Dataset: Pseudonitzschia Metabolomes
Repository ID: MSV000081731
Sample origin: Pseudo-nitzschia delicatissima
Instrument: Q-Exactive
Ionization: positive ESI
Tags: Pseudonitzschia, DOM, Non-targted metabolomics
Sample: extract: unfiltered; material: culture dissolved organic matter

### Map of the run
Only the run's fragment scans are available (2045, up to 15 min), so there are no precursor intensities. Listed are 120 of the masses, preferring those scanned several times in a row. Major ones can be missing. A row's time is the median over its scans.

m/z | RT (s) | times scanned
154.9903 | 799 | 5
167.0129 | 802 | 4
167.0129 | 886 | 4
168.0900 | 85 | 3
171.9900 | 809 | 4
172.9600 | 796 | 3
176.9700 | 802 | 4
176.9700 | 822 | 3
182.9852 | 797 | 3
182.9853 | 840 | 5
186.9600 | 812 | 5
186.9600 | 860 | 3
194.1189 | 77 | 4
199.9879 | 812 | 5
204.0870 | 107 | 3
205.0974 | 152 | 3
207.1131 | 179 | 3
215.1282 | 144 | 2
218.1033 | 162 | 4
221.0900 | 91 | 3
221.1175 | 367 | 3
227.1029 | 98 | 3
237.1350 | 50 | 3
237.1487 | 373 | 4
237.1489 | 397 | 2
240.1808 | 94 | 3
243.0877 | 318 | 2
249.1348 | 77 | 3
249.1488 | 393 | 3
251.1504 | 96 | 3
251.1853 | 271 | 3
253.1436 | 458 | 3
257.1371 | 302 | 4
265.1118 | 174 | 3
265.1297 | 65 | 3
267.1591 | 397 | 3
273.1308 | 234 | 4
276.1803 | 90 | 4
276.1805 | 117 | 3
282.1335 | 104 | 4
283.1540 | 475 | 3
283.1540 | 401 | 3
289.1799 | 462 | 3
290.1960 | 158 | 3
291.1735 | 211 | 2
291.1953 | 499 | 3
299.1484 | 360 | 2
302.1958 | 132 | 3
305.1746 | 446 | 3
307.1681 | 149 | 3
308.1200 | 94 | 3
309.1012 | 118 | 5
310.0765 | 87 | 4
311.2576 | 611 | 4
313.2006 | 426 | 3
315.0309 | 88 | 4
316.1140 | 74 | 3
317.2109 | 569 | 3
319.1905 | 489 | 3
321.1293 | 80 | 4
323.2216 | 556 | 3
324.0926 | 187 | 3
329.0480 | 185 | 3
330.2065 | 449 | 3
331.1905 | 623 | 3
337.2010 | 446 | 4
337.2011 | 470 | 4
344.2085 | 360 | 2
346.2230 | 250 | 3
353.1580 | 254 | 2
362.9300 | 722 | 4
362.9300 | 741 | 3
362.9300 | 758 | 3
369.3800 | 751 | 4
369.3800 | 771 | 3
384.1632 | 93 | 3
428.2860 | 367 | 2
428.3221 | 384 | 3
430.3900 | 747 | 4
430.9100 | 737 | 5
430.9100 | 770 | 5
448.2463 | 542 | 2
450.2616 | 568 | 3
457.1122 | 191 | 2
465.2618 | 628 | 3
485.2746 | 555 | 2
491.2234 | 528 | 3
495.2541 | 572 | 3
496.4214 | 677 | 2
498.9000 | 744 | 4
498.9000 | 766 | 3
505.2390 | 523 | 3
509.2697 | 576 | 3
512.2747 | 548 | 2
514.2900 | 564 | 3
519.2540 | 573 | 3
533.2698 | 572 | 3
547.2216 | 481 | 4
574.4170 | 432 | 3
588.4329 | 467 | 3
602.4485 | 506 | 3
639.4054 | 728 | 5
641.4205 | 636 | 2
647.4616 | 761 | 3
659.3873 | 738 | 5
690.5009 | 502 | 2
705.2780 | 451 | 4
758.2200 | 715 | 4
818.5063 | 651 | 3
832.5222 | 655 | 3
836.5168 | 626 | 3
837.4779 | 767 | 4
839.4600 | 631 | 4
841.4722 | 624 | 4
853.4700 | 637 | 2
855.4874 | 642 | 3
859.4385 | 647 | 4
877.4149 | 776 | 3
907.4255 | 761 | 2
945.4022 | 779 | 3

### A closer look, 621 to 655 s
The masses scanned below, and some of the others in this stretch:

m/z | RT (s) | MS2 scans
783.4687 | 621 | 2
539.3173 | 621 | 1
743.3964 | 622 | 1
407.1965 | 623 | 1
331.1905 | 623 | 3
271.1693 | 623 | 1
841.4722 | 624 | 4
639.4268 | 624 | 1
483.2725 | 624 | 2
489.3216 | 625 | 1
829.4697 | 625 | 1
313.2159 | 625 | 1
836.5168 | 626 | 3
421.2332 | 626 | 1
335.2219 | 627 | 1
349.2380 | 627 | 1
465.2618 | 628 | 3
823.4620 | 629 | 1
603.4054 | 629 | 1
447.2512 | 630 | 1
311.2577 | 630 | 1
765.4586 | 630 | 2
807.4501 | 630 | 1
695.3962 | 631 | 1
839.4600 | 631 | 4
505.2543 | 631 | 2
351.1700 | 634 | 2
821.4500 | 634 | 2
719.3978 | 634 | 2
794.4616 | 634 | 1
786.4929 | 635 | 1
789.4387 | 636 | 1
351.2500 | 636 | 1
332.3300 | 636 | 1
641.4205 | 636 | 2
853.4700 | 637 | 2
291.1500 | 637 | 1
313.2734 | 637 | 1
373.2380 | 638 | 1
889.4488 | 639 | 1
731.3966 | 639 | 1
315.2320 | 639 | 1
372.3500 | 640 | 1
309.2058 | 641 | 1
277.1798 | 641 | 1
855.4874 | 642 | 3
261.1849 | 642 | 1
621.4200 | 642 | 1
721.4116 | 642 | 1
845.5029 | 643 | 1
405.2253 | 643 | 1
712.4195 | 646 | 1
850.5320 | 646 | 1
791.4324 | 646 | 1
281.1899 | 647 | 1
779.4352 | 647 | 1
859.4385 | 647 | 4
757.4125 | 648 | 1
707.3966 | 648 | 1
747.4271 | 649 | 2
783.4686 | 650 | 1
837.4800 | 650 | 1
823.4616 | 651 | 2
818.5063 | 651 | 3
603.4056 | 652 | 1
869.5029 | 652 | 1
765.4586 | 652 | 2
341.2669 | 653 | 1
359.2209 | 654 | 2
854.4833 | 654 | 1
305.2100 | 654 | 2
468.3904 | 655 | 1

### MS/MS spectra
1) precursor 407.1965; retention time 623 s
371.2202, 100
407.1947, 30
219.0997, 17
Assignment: C21H33ClNaO4+; most likely C21H33ClO4 as [M+Na]+. No structure assigned. (p = 0.95).
Peaks: 407.1947 C21H33ClNaO4+ (precursor); 371.2202 C21H32NaO4+ loss of HCl; 219.0997 C11H16NaO3+
Possible structures for C21H33ClO4 [M+Na]+ (probability): O=C(O)CCCC=CCC1C(Cl)CC(O)C1C=CC(O)C1CCCCC1 0.23; COC(=O)CCCCCCC1C(Cl)CC(O)C1C#CC1(O)CCCCC1 0.09; other 0.68

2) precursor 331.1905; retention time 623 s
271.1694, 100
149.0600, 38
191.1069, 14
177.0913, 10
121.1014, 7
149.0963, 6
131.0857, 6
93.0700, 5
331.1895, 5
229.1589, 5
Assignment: The ion is C20H27O4+. (p = 1.00).
Peaks: 331.1895 C20H27O4+ (precursor); 271.1694 C18H23O2+ loss of C2H4O2; 229.1589 C16H21O+; 191.1069 C12H15O2+; 177.0913 C11H13O2+; 149.0963 C10H13O+; 149.0600 C9H9O2+; 131.0857 C10H11+; 121.1014 C9H13+; 93.0700 C7H9+

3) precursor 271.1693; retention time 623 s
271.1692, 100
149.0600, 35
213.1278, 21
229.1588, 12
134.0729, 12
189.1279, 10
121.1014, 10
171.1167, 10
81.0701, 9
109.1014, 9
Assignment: The ion is C18H23O2+. (p = 0.99).
Peaks: 271.1692 C18H23O2+ (precursor); 229.1588 C16H21O+ loss of C2H2O; 213.1278 C15H17O+ loss of C3H6O; 189.1279 C13H17O+ loss of C5H6O; 171.1167 C13H15+; 149.0600 C9H9O2+; 134.0729 C9H10O+•; 121.1014 C9H13+; 109.1014 C8H13+; 81.0701 C6H9+

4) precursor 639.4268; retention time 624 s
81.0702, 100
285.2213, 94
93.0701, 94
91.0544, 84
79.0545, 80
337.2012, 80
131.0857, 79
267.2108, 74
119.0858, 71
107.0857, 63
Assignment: Tentative composition C39H59O7+. This ion alone may not settle the call. (p = 0.66).
Peaks: 337.2012 C19H29O5+; 285.2213 C20H29O+; 267.2108 C20H27+; 131.0857 C10H11+; 119.0858 C9H11+; 107.0857 C8H11+; 93.0701 C7H9+; 91.0544 C7H7+; 81.0702 C6H9+; 79.0545 C6H7+

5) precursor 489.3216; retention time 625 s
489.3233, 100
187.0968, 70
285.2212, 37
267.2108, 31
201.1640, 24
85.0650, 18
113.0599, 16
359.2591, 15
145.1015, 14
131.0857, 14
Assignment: The ion is C29H45O6+. (p = 0.94).
Peaks: 489.3233 C29H45O6+ (precursor); 359.2591 C23H35O3+; 285.2212 C20H29O+; 267.2108 C20H27+; 201.1640 C15H21+; 187.0968 C9H15O4+; 145.1015 C11H13+; 131.0857 C10H11+; 113.0599 C6H9O2+; 85.0650 C5H9O+

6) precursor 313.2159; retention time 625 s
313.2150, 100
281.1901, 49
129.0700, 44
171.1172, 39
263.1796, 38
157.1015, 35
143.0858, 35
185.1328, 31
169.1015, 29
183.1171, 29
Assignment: The ion is C21H29O2+. (p = 1.00).
Peaks: 313.2150 C21H29O2+ (precursor); 281.1901 C20H25O+ loss of CH4O; 263.1796 C20H23+; 185.1328 C14H17+; 183.1171 C14H15+; 171.1172 C13H15+; 169.1015 C13H13+; 157.1015 C12H13+; 143.0858 C11H11+; 129.0700 C10H9+

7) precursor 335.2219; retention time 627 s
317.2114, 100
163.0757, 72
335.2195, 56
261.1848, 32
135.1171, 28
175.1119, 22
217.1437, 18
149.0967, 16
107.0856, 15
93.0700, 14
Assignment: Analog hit: FA 18:2;O3 | [M+H-2H2O]+ | delta +42.0106 | +C2H2O. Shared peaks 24, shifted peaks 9. That gives C20H31O4+. The link is tentative.
Peaks: 335.2195 C20H31O4+ (precursor); 317.2114 C20H29O3+ loss of H2O; 175.1119 C12H15O+; 163.0757 C10H11O2+; 149.0967 C10H13O+; 135.1171 C10H15+; 107.0856 C8H11+; 93.0700 C7H9+

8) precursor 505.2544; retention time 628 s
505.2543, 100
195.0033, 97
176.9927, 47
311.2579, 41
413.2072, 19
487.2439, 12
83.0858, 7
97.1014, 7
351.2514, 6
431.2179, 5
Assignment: Lipid LPG 16:1 (C22H43O9P, [M+Na]+); chains and positions are not fixed. (p = 0.99).
Peaks: 505.2543 C22H43NaO9P+ (precursor); 487.2439 C22H41NaO8P+ loss of H2O; 431.2179 C19H37NaO7P+ loss of C3H6O2; 413.2072 C19H35NaO6P+ loss of C3H8O3; 351.2514 C19H36NaO4+; 311.2579 C19H35O3+; 195.0033 C3H9NaO6P+; 176.9927 C3H7NaO5P+; 97.1014 C7H13+; 83.0858 C6H11+

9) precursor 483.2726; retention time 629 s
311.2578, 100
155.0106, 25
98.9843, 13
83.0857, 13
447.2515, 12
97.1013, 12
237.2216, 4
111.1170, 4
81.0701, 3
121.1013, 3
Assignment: C22H44O9P+; most likely C22H43O9P as [M+H]+. No structure assigned. (p = 0.99). Likely class: Glycerophospholipids.
Peaks: 447.2515 C22H40O7P+ loss of 2 H2O; 311.2578 C19H35O3+; 237.2216 C16H29O+; 155.0106 C3H8O5P+; 98.9843 H4O4P+; 97.1013 C7H13+; 83.0857 C6H11+

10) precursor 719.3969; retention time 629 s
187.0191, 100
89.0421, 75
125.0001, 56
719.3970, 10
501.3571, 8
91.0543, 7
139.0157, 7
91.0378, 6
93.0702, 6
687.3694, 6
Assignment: Low-mass fragments fit 93.0702 C7H9+, 91.0543 C7H7+.

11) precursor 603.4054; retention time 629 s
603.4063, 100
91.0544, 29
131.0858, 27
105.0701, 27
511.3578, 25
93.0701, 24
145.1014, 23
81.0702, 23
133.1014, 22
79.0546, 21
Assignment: Tentative composition C39H55O5+. This ion alone may not settle the call. (p = 0.61).
Peaks: 603.4063 C39H55O5+ (precursor); 511.3578 C36H47O2+ loss of C3H8O3; 145.1014 C11H13+; 133.1014 C10H13+; 131.0858 C10H11+; 105.0701 C8H9+; 93.0701 C7H9+; 91.0544 C7H7+; 81.0702 C6H9+; 79.0546 C6H7+

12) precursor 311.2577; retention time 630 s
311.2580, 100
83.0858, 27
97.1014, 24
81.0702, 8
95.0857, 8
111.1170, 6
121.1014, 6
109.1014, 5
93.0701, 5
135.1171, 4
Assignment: The ion is C19H35O3+. (p = 1.00). Likely class: Glycerolipids.
Peaks: 311.2580 C19H35O3+ (precursor); 135.1171 C10H15+; 121.1014 C9H13+; 111.1170 C8H15+; 109.1014 C8H13+; 97.1014 C7H13+; 95.0857 C7H11+; 93.0701 C7H9+; 83.0858 C6H11+; 81.0702 C6H9+

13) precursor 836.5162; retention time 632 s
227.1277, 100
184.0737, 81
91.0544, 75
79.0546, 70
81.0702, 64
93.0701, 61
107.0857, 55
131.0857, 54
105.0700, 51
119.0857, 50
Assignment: Low-mass fragments fit 131.0857 C10H11+, 119.0857 C9H11+, 107.0857 C8H11+, 105.0700 C8H9+, 93.0701 C7H9+, 91.0544 C7H7+, 81.0702 C6H9+, 79.0546 C6H7+. Often a marker: 91.0544 (benzyl or tropylium); isomers are possible.

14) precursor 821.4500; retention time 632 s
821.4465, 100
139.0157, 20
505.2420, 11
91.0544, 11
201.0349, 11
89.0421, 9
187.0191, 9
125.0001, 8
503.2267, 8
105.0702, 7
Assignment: Low-mass fragments fit 105.0702 C8H9+, 91.0544 C7H7+. Often a marker: 91.0544 (benzyl or tropylium); isomers are possible.

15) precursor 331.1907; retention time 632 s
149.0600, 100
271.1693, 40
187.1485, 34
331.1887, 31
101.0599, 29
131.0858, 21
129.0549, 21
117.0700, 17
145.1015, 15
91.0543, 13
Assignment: The ion is C20H27O4+. (p = 1.00).
Peaks: 331.1887 C20H27O4+ (precursor); 271.1693 C18H23O2+ loss of C2H4O2; 187.1485 C14H19+; 149.0600 C9H9O2+; 145.1015 C11H13+; 131.0858 C10H11+; 129.0549 C6H9O3+; 117.0700 C9H9+; 101.0599 C5H9O2+; 91.0543 C7H7+

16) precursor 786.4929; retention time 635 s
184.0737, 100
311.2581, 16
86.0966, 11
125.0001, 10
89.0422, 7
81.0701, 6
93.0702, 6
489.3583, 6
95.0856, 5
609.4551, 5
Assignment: Low-mass fragments fit 95.0856 C7H11+, 93.0702 C7H9+, 86.0966 C5H12N+, 81.0701 C6H9+.

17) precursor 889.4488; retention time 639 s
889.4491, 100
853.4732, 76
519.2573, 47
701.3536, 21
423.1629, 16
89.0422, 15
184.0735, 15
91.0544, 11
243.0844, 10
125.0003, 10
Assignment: Neutral losses: HCl to 853.4732. Low-mass fragments fit 91.0544 C7H7+.

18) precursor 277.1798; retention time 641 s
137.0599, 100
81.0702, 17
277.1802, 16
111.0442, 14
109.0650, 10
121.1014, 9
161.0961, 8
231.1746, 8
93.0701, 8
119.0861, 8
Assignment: The ion is C17H25O3+. (p = 1.00).
Peaks: 277.1802 C17H25O3+ (precursor); 231.1746 C16H23O+ loss of CH2O2; 161.0961 C11H13O+; 137.0599 C8H9O2+; 121.1014 C9H13+; 119.0861 C9H11+; 111.0442 C6H7O2+; 109.0650 C7H9O+; 93.0701 C7H9+; 81.0702 C6H9+

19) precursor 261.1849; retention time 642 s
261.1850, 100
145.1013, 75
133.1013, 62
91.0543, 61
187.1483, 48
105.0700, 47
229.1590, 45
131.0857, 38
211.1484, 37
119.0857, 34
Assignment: The ion is C17H25O2+. (p = 1.00).
Peaks: 261.1850 C17H25O2+ (precursor); 229.1590 C16H21O+ loss of CH4O; 211.1484 C16H19+; 187.1483 C14H19+ loss of C3H6O2; 145.1013 C11H13+; 133.1013 C10H13+; 131.0857 C10H11+; 119.0857 C9H11+; 105.0700 C8H9+; 91.0543 C7H7+

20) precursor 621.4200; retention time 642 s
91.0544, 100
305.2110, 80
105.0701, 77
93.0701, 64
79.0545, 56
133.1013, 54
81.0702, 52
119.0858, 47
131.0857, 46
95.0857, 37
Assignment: Formula candidates: C32H61O11+ 0.78. Top candidate: [M+H]+ of C32H60O11. If C32H61O11+: peaks explained: 305.2110 C19H29O3+, 133.1013 C10H13+, 131.0857 C10H11+, 119.0858 C9H11+, 105.0701 C8H9+, 95.0857 C7H11+, 93.0701 C7H9+, 91.0544 C7H7+, 81.0702 C6H9+, 79.0545 C6H7+.

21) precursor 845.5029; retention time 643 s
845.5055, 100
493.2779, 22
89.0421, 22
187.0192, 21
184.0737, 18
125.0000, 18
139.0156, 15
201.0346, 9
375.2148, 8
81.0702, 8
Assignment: Low-mass fragments fit 81.0702 C6H9+.

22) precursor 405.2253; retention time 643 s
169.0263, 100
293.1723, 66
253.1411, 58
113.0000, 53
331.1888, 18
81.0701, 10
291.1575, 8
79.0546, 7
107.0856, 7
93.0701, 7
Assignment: Tentative composition C21H34NaO6+. This ion alone may not settle the call. (p = 0.62).
Peaks: 331.1888 C18H28NaO4+ loss of C3H6O2; 293.1723 C15H26NaO4+; 291.1575 C15H24NaO4+; 253.1411 C12H22NaO4+; 107.0856 C8H11+; 93.0701 C7H9+; 81.0701 C6H9+; 79.0546 C6H7+

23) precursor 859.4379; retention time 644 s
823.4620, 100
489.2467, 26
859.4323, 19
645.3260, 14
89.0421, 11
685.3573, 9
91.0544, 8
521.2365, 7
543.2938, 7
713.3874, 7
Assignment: Neutral losses: HCl to 823.4620. Low-mass fragments fit 91.0544 C7H7+.

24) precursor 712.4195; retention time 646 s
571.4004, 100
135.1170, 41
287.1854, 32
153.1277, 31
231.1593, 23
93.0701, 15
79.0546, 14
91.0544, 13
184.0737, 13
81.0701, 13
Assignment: Formula candidates: C37H63NO10P+ 0.43. Neutral losses: C2H8NO4P to 571.4004. Low-mass fragments fit 153.1277 C10H17O+, 135.1170 C10H15+, 93.0701 C7H9+, 91.0544 C7H7+, 81.0701 C6H9+, 79.0546 C6H7+.

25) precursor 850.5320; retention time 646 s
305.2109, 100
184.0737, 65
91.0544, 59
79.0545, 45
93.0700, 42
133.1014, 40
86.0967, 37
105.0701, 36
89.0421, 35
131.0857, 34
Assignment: Low-mass fragments fit 133.1014 C10H13+, 131.0857 C10H11+, 105.0701 C8H9+, 93.0700 C7H9+, 91.0544 C7H7+, 86.0967 C5H12N+, 79.0545 C6H7+. Often a marker: 91.0544 (benzyl or tropylium); isomers are possible.

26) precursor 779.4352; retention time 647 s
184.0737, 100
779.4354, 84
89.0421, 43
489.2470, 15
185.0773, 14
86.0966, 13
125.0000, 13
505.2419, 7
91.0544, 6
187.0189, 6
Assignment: Low-mass fragments fit 91.0544 C7H7+, 86.0966 C5H12N+.

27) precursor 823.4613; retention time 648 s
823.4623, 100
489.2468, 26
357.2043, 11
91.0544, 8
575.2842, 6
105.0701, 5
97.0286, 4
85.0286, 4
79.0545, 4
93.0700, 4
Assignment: Low-mass fragments fit 105.0701 C8H9+, 97.0286 C5H5O2+, 93.0700 C7H9+, 91.0544 C7H7+, 85.0286 C4H5O2+, 79.0545 C6H7+. Often a marker: 91.0544 (benzyl or tropylium); isomers are possible.

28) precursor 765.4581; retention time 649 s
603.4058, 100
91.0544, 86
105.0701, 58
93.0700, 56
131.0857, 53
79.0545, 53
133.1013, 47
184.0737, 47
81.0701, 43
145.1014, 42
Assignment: Neutral losses: C6H10O5 to 603.4058. Low-mass fragments fit 145.1014 C11H13+, 133.1013 C10H13+, 131.0857 C10H11+, 105.0701 C8H9+, 93.0700 C7H9+, 91.0544 C7H7+, 81.0701 C6H9+, 79.0545 C6H7+. Often a marker: 91.0544 (benzyl or tropylium); isomers are possible.

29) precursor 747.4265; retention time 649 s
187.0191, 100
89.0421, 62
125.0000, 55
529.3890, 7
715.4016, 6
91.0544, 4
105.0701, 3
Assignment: Formula candidates: C43H64NaO7S+ 0.12.

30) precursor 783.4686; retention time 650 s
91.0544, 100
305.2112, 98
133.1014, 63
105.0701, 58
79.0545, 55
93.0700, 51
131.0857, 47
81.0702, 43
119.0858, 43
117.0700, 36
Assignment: Low-mass fragments fit 133.1014 C10H13+, 131.0857 C10H11+, 119.0858 C9H11+, 117.0700 C9H9+, 105.0701 C8H9+, 93.0700 C7H9+, 91.0544 C7H7+, 81.0702 C6H9+, 79.0545 C6H7+. Often a marker: 91.0544 (benzyl or tropylium); isomers are possible.

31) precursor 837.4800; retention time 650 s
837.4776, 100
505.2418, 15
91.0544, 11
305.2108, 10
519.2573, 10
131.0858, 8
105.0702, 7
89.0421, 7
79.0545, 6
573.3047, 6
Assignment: Low-mass fragments fit 131.0858 C10H11+, 105.0702 C8H9+, 91.0544 C7H7+, 79.0545 C6H7+. Often a marker: 91.0544 (benzyl or tropylium); isomers are possible.

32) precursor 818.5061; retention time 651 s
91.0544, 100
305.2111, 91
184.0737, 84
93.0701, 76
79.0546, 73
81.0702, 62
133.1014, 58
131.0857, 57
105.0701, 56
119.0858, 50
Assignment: Low-mass fragments fit 133.1014 C10H13+, 131.0857 C10H11+, 119.0858 C9H11+, 105.0701 C8H9+, 93.0701 C7H9+, 91.0544 C7H7+, 81.0702 C6H9+, 79.0546 C6H7+. Often a marker: 91.0544 (benzyl or tropylium); isomers are possible.

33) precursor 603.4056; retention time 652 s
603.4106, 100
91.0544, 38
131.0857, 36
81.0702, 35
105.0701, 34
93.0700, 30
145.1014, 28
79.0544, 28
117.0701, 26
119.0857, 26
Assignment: Formula candidates: C39H55O5+ 0.88. Top candidate: [M+H]+ of C39H54O5. If C39H55O5+: peaks explained: 145.1014 C11H13+, 131.0857 C10H11+, 119.0857 C9H11+, 117.0701 C9H9+, 105.0701 C8H9+, 93.0700 C7H9+, 91.0544 C7H7+, 81.0702 C6H9+, 79.0544 C6H7+.

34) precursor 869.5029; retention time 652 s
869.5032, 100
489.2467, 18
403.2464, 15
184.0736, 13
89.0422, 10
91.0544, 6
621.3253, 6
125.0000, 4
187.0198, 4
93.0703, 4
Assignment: Low-mass fragments fit 93.0703 C7H9+, 91.0544 C7H7+. Often a marker: 91.0544 (benzyl or tropylium); isomers are possible.

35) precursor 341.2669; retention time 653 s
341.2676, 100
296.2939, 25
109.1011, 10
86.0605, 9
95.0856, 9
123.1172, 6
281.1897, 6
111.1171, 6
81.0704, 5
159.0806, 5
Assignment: The ion is C18H38NaO4+. This ion alone may not settle the call.

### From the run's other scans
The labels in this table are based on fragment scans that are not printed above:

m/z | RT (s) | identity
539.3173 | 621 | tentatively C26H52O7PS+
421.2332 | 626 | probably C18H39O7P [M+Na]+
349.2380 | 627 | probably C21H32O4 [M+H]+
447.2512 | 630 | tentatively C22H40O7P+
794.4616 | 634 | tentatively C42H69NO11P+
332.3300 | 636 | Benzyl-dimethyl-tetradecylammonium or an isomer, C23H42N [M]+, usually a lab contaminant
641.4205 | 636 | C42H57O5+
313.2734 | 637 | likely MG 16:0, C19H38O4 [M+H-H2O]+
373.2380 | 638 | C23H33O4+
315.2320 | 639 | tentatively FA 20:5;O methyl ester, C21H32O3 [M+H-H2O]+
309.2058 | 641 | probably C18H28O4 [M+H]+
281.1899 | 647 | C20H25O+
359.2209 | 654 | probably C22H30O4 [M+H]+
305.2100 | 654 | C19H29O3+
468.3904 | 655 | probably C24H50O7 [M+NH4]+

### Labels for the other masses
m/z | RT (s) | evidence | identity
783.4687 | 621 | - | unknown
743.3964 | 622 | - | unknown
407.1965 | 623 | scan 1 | probably C21H33ClO4 [M+Na]+
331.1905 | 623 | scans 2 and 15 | C20H27O4+
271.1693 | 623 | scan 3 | C18H23O2+
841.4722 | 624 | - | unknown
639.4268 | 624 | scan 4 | tentatively C39H59O7+
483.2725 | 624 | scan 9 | probably C22H43O9P [M+H]+
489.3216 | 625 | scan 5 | C29H45O6+
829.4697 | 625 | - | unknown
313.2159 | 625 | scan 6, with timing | probably [M+H-2H2O]+ of the molecule that gives 349.2380 (C21H32O4)
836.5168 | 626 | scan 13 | unknown
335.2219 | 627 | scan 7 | C20H31O4+
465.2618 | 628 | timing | probably [M+H-H2O]+ of the molecule that gives 483.2725 (C22H43O9P)
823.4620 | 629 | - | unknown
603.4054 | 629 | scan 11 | tentatively C39H55O5+
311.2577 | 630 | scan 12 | C19H35O3+
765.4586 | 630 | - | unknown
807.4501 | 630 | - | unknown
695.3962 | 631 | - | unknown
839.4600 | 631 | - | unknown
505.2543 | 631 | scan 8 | LPG 16:1, C22H43O9P [M+Na]+
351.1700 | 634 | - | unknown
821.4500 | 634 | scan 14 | unknown
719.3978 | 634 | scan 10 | unknown
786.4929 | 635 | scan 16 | unknown
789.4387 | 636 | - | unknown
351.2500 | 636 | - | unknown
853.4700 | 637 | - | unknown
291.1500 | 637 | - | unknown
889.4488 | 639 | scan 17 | unknown
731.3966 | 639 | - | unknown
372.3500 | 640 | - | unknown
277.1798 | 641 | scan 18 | C17H25O3+
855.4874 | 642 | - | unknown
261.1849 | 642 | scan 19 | C17H25O2+
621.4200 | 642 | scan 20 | unknown
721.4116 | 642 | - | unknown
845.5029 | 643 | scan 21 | unknown
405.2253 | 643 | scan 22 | tentatively C21H34NaO6+
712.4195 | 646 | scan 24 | unknown
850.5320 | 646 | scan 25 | unknown
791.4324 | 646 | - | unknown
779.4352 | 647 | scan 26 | unknown
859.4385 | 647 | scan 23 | unknown
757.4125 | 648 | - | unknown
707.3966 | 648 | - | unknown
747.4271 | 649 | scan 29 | unknown
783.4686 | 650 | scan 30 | unknown
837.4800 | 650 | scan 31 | unknown
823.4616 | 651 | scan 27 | unknown
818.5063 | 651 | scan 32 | unknown
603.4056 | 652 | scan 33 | unknown
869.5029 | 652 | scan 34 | unknown
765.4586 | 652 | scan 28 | unknown
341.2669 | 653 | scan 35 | probably C18H38NaO4+
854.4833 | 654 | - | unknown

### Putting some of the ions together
- At 624 s, 2 masses probably come from one molecule, C22H43O9P: 483.2725 [M+H]+ and 465.2618 [M+H-H2O]+.
- At 627 s, 2 masses probably come from one molecule, C21H32O4: 349.2380 [M+H]+ and 313.2159 [M+H-2H2O]+.